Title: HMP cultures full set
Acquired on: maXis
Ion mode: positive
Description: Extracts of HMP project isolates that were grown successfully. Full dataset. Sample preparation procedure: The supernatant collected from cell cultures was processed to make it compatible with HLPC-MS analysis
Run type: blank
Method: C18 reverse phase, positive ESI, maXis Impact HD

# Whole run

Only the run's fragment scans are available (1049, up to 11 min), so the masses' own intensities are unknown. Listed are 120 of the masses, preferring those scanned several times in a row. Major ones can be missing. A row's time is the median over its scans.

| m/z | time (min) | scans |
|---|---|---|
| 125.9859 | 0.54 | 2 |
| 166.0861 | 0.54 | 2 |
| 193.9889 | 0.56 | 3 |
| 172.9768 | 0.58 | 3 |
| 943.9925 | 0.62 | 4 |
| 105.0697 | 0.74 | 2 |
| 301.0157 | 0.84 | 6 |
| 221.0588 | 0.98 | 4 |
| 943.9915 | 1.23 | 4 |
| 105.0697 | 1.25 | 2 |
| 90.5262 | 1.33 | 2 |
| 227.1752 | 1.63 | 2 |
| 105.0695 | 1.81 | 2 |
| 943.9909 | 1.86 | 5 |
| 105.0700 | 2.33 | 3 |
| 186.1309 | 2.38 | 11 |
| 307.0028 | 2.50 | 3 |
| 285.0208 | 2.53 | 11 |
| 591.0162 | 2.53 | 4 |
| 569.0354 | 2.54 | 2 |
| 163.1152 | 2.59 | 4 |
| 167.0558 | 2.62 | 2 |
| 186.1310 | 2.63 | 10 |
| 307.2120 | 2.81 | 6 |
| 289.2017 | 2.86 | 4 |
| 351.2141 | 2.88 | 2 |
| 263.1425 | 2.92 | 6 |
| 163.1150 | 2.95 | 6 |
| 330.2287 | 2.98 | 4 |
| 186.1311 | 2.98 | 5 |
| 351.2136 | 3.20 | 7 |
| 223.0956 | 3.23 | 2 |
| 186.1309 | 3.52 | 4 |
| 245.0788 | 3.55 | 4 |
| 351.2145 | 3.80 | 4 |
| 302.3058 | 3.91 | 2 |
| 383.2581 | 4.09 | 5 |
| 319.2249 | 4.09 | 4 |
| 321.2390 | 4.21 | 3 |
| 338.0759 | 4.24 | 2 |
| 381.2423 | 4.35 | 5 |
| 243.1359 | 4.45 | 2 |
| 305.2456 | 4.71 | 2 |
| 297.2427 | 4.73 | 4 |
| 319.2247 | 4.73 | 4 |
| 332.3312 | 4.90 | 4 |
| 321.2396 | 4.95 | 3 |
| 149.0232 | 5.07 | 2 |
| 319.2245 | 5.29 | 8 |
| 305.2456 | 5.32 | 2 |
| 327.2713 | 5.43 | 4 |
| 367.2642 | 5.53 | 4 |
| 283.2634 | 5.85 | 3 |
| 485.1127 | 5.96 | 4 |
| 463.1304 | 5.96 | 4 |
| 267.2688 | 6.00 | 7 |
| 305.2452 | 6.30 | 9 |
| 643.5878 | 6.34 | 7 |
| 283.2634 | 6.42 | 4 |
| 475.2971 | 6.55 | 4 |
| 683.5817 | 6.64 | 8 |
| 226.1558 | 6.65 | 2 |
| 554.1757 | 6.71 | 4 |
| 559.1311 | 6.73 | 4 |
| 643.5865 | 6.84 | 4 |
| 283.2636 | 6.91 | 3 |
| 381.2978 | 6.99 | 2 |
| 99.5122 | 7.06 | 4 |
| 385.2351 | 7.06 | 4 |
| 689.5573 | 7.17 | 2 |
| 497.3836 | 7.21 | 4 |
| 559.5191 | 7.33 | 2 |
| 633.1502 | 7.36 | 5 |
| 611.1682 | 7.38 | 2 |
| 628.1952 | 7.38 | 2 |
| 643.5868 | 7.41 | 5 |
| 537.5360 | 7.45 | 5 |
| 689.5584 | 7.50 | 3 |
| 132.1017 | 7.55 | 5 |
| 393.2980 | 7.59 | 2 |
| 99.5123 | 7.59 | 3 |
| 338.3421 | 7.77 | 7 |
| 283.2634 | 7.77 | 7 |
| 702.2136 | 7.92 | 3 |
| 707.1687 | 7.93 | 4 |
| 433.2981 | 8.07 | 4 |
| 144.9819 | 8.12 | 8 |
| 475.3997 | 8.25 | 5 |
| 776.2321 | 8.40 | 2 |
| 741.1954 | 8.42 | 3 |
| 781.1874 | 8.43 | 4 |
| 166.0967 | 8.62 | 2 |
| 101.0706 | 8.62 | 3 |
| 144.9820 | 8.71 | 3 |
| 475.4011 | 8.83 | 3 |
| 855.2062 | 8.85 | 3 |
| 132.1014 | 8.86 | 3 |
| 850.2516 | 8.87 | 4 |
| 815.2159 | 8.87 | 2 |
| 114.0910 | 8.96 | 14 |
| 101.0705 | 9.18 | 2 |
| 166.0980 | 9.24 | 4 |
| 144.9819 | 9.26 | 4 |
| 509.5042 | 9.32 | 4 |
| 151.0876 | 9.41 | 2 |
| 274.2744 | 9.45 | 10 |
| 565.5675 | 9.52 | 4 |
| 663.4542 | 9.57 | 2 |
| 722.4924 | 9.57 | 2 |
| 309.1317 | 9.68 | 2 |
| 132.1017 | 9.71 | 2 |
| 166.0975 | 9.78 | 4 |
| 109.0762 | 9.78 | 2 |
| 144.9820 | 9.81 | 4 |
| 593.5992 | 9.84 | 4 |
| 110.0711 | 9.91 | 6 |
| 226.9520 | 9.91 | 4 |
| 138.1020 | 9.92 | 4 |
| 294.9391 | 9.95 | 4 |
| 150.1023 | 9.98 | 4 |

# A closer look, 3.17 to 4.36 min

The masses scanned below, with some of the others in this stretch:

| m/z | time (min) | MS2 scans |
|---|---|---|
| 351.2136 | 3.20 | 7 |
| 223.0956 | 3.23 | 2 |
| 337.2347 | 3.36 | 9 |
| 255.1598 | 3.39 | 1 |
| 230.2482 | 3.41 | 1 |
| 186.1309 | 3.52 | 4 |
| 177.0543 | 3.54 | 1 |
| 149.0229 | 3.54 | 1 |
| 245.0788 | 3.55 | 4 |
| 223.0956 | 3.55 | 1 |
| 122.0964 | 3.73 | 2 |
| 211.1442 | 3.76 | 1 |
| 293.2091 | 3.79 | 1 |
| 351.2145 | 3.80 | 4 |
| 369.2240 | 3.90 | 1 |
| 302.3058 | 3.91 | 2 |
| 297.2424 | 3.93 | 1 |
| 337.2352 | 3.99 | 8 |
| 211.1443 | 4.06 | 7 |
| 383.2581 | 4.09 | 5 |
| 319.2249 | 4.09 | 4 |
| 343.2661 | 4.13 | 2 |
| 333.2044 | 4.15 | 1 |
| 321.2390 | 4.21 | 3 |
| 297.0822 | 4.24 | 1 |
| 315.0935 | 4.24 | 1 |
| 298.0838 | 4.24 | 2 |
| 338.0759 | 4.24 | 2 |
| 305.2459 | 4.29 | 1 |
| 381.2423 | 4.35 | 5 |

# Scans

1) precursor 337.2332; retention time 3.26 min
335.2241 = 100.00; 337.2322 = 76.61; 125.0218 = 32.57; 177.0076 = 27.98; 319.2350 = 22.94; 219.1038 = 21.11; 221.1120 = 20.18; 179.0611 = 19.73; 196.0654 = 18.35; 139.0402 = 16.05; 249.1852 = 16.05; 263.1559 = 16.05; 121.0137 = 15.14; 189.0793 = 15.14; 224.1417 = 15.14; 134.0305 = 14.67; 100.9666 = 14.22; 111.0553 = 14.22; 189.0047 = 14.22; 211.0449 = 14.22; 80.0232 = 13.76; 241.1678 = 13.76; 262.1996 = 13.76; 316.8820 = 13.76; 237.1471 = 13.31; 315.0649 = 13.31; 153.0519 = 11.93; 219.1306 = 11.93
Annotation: Precursor loses C2H5NO2 to 262.1996. By mass alone: 111.0553 C5H7N2O+, 80.0232 C3H2N3+. No formula scored well. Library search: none.

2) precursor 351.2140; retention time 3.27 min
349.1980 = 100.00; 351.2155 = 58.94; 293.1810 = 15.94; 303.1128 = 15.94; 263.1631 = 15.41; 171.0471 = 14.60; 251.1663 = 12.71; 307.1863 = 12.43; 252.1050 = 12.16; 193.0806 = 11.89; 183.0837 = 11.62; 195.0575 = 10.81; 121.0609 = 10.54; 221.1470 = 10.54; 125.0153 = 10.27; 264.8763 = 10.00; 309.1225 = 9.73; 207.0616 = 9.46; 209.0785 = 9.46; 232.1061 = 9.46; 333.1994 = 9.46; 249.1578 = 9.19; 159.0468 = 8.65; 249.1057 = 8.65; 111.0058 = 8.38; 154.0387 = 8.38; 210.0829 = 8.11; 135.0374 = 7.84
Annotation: No formula scored well. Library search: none.

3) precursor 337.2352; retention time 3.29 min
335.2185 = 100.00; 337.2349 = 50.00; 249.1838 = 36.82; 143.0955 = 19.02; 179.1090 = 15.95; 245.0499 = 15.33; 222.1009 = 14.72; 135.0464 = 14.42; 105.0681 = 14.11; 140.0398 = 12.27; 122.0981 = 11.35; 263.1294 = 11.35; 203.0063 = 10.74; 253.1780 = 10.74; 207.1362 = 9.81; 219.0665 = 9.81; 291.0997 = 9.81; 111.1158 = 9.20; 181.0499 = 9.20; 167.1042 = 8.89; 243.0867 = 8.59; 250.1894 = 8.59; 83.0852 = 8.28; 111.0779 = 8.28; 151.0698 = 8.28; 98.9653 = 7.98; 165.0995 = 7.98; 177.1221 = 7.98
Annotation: By mass alone: 111.1158 C8H15+, 83.0852 C6H11+. Tentative formulas, best first: C20H33O4+ 0.22. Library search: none.

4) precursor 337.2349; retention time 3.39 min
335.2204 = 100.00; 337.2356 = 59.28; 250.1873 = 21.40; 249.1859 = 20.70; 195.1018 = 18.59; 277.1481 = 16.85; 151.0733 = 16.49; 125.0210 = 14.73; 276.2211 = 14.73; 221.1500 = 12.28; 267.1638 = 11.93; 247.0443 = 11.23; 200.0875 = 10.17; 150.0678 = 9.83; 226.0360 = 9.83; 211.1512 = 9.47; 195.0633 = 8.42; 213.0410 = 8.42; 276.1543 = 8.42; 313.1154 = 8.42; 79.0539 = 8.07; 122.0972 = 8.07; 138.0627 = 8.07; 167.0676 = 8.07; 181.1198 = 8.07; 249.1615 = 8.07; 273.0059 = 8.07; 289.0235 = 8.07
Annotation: By mass alone: 122.0972 C8H12N+, 79.0539 C6H7+. Tentative formulas, best first: C20H33O4+ 0.11. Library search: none.

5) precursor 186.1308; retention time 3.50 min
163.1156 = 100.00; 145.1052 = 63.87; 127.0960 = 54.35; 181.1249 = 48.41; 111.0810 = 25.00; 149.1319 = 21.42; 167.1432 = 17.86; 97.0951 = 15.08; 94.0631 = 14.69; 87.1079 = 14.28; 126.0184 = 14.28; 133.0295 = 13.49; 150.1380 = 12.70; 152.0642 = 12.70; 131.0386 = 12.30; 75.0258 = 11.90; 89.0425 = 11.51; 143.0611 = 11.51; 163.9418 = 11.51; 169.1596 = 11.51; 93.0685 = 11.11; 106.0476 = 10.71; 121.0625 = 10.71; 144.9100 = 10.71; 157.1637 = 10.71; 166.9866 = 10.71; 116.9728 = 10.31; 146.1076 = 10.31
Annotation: No formula scored well. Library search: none.

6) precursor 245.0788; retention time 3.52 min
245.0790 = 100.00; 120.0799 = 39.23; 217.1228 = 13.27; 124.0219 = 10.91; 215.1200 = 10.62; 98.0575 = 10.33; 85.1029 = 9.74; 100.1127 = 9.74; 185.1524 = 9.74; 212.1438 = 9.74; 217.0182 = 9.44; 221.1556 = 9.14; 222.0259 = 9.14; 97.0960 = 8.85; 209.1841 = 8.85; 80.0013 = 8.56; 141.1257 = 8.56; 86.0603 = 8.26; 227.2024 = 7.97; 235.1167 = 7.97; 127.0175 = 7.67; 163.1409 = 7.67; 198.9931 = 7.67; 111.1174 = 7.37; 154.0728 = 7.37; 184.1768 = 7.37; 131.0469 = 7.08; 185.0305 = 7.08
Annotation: By mass alone: 100.1127 C6H14N+, 86.0603 C4H8NO+. No formula scored well. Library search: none.

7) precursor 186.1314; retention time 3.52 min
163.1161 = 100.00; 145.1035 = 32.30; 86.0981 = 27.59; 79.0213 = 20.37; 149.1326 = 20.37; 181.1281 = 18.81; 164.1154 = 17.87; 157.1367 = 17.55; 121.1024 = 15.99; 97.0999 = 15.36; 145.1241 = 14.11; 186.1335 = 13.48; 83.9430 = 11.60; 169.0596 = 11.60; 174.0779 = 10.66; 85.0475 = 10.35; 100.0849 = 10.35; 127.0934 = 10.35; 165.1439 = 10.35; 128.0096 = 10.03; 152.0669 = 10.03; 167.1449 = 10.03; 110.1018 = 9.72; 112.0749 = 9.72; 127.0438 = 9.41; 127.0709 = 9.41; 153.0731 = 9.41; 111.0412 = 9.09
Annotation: By mass alone: 97.0999 C7H13+. No formula scored well. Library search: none.

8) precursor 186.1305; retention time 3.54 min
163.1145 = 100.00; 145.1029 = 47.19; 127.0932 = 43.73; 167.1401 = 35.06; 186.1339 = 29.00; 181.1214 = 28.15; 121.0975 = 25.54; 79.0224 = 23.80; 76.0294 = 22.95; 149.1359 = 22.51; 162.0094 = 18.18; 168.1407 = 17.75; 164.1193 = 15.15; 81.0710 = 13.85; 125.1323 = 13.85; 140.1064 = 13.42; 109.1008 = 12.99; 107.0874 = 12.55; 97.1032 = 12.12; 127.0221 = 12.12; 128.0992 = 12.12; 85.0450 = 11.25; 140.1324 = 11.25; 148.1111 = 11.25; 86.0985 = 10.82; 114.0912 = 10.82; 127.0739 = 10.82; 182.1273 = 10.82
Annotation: By mass alone: 125.1323 C9H17+, 109.1008 C8H13+. No formula scored well. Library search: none.

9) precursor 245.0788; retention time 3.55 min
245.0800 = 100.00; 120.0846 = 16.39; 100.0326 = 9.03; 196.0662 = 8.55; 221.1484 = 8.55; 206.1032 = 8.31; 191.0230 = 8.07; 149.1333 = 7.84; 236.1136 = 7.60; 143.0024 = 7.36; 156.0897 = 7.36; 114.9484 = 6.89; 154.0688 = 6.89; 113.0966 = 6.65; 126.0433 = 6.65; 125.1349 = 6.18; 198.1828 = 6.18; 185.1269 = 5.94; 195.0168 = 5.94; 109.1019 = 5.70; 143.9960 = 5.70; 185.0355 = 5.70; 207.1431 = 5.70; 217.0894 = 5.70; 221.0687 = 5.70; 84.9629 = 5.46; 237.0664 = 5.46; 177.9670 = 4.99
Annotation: By mass alone: 109.1019 C8H13+. No formula scored well. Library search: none.

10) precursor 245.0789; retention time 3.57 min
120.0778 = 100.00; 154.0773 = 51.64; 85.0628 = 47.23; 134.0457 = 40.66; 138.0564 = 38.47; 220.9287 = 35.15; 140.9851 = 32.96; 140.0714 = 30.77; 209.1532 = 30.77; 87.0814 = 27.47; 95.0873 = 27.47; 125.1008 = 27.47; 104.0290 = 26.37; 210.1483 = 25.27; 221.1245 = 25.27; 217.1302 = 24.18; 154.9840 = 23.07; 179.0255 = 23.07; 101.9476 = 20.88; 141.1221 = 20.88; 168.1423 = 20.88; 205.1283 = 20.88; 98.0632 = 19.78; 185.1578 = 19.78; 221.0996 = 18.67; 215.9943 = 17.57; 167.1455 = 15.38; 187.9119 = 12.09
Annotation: Ion formula probably C12H14NaO4+. This scan alone may not settle the call.

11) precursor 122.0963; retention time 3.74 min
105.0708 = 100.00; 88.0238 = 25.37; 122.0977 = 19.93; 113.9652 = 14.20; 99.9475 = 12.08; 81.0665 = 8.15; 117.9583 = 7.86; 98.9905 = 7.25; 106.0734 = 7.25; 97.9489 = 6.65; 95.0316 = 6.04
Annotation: Ion formula C8H12N+; adduct and structure open. This scan alone may not settle the call. Confidence 0.90.
Annotated peaks:
m/z 105.0708 C8H9+ loss of NH3

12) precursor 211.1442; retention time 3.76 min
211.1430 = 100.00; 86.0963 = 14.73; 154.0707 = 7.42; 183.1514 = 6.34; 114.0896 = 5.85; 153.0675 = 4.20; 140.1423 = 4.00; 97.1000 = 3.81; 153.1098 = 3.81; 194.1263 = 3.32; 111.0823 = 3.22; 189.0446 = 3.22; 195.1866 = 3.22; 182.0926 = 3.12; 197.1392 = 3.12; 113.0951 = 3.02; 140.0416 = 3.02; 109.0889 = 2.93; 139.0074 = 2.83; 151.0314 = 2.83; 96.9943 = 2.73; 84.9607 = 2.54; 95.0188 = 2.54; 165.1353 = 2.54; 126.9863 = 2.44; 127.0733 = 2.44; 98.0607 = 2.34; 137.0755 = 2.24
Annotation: [M+H]+ of C11H18N2O2; a weak lead is Cyclo(proline-leucine), CC(C)CC1NC(=O)C2CCCN2C1=O or something close to it.

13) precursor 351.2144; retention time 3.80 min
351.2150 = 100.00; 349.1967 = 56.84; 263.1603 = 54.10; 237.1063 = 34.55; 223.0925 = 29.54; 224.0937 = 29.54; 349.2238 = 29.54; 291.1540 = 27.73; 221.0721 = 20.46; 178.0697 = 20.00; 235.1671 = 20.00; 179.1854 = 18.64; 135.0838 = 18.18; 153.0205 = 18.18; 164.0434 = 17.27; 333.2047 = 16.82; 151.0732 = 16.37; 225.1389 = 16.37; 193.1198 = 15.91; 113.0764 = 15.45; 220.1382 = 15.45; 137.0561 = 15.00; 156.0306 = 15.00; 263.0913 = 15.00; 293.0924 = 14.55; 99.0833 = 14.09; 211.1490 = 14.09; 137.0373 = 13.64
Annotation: Precursor loses H2O to 333.2047. No formula scored well. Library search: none.

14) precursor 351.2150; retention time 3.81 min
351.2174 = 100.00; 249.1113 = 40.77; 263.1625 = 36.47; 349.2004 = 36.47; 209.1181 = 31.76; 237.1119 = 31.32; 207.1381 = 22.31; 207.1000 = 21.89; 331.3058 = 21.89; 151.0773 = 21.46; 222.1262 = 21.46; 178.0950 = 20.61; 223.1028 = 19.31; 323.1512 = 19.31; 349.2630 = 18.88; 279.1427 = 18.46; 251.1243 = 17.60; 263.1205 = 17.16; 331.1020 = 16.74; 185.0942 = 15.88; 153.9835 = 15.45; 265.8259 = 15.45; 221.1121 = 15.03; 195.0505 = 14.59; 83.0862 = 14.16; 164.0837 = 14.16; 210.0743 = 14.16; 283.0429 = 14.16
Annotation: Ion formula probably C20H31O5+. Some main peaks are unassigned, so the spectrum may be mixed.

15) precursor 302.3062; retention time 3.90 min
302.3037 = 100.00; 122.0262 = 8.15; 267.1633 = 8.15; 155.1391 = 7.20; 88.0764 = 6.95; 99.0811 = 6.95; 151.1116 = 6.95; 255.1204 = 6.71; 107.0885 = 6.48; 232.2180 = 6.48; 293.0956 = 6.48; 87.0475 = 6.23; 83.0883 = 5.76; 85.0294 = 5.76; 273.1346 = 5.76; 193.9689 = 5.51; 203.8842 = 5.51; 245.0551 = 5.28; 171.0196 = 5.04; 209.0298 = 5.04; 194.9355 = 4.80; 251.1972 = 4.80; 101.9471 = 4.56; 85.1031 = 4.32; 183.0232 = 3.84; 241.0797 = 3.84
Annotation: Ion formula probably C18H40NO2+.

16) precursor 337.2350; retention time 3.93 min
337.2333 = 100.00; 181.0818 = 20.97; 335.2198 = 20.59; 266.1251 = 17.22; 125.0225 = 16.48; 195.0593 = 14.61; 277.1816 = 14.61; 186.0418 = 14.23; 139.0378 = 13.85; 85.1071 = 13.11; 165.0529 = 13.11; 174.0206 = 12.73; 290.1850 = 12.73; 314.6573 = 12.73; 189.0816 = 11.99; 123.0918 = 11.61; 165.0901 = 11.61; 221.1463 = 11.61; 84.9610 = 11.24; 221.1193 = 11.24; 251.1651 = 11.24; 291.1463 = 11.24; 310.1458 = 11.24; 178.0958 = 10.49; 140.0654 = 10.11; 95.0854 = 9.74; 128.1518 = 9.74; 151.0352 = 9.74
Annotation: Ion formula probably C20H33O4+. This scan alone may not settle the call.

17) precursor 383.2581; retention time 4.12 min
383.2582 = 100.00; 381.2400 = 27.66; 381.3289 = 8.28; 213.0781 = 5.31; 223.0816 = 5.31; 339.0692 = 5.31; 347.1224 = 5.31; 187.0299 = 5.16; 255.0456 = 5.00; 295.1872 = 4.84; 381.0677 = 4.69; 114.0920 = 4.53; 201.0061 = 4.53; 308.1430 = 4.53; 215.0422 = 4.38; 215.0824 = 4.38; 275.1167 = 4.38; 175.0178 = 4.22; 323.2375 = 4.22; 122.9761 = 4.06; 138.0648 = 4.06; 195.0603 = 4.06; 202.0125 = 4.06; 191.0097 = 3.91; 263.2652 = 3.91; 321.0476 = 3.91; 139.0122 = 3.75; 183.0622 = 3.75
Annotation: Precursor loses C2H4O2 to 323.2375. By mass alone: 139.0122 C5H3N2O3+, 114.0920 C6H12NO+. No formula scored well. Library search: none.

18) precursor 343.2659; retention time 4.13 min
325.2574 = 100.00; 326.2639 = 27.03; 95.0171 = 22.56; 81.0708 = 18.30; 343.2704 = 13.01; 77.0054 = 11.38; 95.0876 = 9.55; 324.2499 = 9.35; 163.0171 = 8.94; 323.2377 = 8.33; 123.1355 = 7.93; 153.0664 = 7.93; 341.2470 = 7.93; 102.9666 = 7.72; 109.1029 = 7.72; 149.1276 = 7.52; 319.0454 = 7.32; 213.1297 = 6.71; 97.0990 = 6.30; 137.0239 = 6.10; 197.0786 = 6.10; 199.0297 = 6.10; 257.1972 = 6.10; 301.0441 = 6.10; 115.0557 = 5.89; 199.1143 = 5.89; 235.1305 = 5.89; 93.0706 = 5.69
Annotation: By mass alone: 149.1276 C6H17N2O2+, 93.0706 C7H9+, 81.0708 C6H9+. Tentative formulas, best first: C20H39O2S+ 0.25. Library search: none.

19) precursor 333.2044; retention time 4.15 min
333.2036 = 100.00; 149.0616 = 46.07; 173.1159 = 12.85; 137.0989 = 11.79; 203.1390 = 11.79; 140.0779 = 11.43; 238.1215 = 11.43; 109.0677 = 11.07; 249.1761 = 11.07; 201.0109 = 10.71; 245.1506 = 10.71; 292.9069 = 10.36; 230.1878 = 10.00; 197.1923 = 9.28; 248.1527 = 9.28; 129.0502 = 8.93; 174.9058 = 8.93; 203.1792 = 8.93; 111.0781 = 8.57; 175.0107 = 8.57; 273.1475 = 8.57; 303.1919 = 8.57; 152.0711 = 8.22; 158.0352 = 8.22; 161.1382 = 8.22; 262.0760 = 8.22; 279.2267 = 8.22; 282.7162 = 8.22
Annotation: Precursor loses CH2O to 303.1919. By mass alone: 161.1382 C6H17N4O+. No formula scored well. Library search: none.

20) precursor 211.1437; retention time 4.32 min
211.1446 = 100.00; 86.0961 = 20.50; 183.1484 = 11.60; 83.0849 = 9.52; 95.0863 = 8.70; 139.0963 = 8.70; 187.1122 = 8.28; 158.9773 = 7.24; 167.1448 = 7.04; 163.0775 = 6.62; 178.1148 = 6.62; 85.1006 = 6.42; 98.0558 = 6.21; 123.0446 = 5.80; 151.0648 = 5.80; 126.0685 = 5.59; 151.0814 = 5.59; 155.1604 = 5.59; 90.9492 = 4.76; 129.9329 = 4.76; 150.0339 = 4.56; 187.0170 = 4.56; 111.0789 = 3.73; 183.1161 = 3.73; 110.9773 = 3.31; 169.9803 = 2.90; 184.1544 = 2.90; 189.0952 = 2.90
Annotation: Ion formula probably C11H19N2O2+.

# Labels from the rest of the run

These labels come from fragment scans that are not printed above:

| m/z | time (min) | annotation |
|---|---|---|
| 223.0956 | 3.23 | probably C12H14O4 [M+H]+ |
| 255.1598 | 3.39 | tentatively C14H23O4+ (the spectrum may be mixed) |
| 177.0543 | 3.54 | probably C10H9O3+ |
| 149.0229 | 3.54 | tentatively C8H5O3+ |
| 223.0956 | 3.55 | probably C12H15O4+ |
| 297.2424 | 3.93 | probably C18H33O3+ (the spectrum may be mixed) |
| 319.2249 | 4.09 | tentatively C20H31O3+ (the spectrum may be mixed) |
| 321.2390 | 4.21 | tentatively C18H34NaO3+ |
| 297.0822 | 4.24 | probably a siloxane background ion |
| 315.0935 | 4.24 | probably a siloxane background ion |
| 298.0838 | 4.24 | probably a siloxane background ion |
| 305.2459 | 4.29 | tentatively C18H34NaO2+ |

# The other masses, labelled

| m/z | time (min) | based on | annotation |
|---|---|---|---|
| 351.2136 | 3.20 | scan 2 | not assigned |
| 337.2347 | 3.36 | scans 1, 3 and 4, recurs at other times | not assigned (perhaps background, or a peak's tail) |
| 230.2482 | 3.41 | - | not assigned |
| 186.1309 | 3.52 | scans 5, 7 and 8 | not assigned |
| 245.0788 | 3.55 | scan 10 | tentatively C12H14NaO4+ |
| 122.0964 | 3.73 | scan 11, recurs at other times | probably C8H12N+ (perhaps background, or a peak's tail) |
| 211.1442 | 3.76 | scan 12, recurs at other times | tentatively Cyclo(proline-leucine) or an isomer, C11H18N2O2 [M+H]+ (perhaps background, or a peak's tail) |
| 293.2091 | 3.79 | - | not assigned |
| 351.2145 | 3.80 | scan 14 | tentatively C20H31O5+ (the spectrum may be mixed) |
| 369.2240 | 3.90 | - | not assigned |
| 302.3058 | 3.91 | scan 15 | tentatively C18H40NO2+ |
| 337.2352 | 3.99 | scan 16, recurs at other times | tentatively C20H33O4+ (perhaps background, or a peak's tail) |
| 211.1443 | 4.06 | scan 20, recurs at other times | tentatively C11H19N2O2+ (perhaps background, or a peak's tail) |
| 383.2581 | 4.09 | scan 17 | not assigned |
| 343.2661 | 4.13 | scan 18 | not assigned |
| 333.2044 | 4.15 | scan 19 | not assigned |
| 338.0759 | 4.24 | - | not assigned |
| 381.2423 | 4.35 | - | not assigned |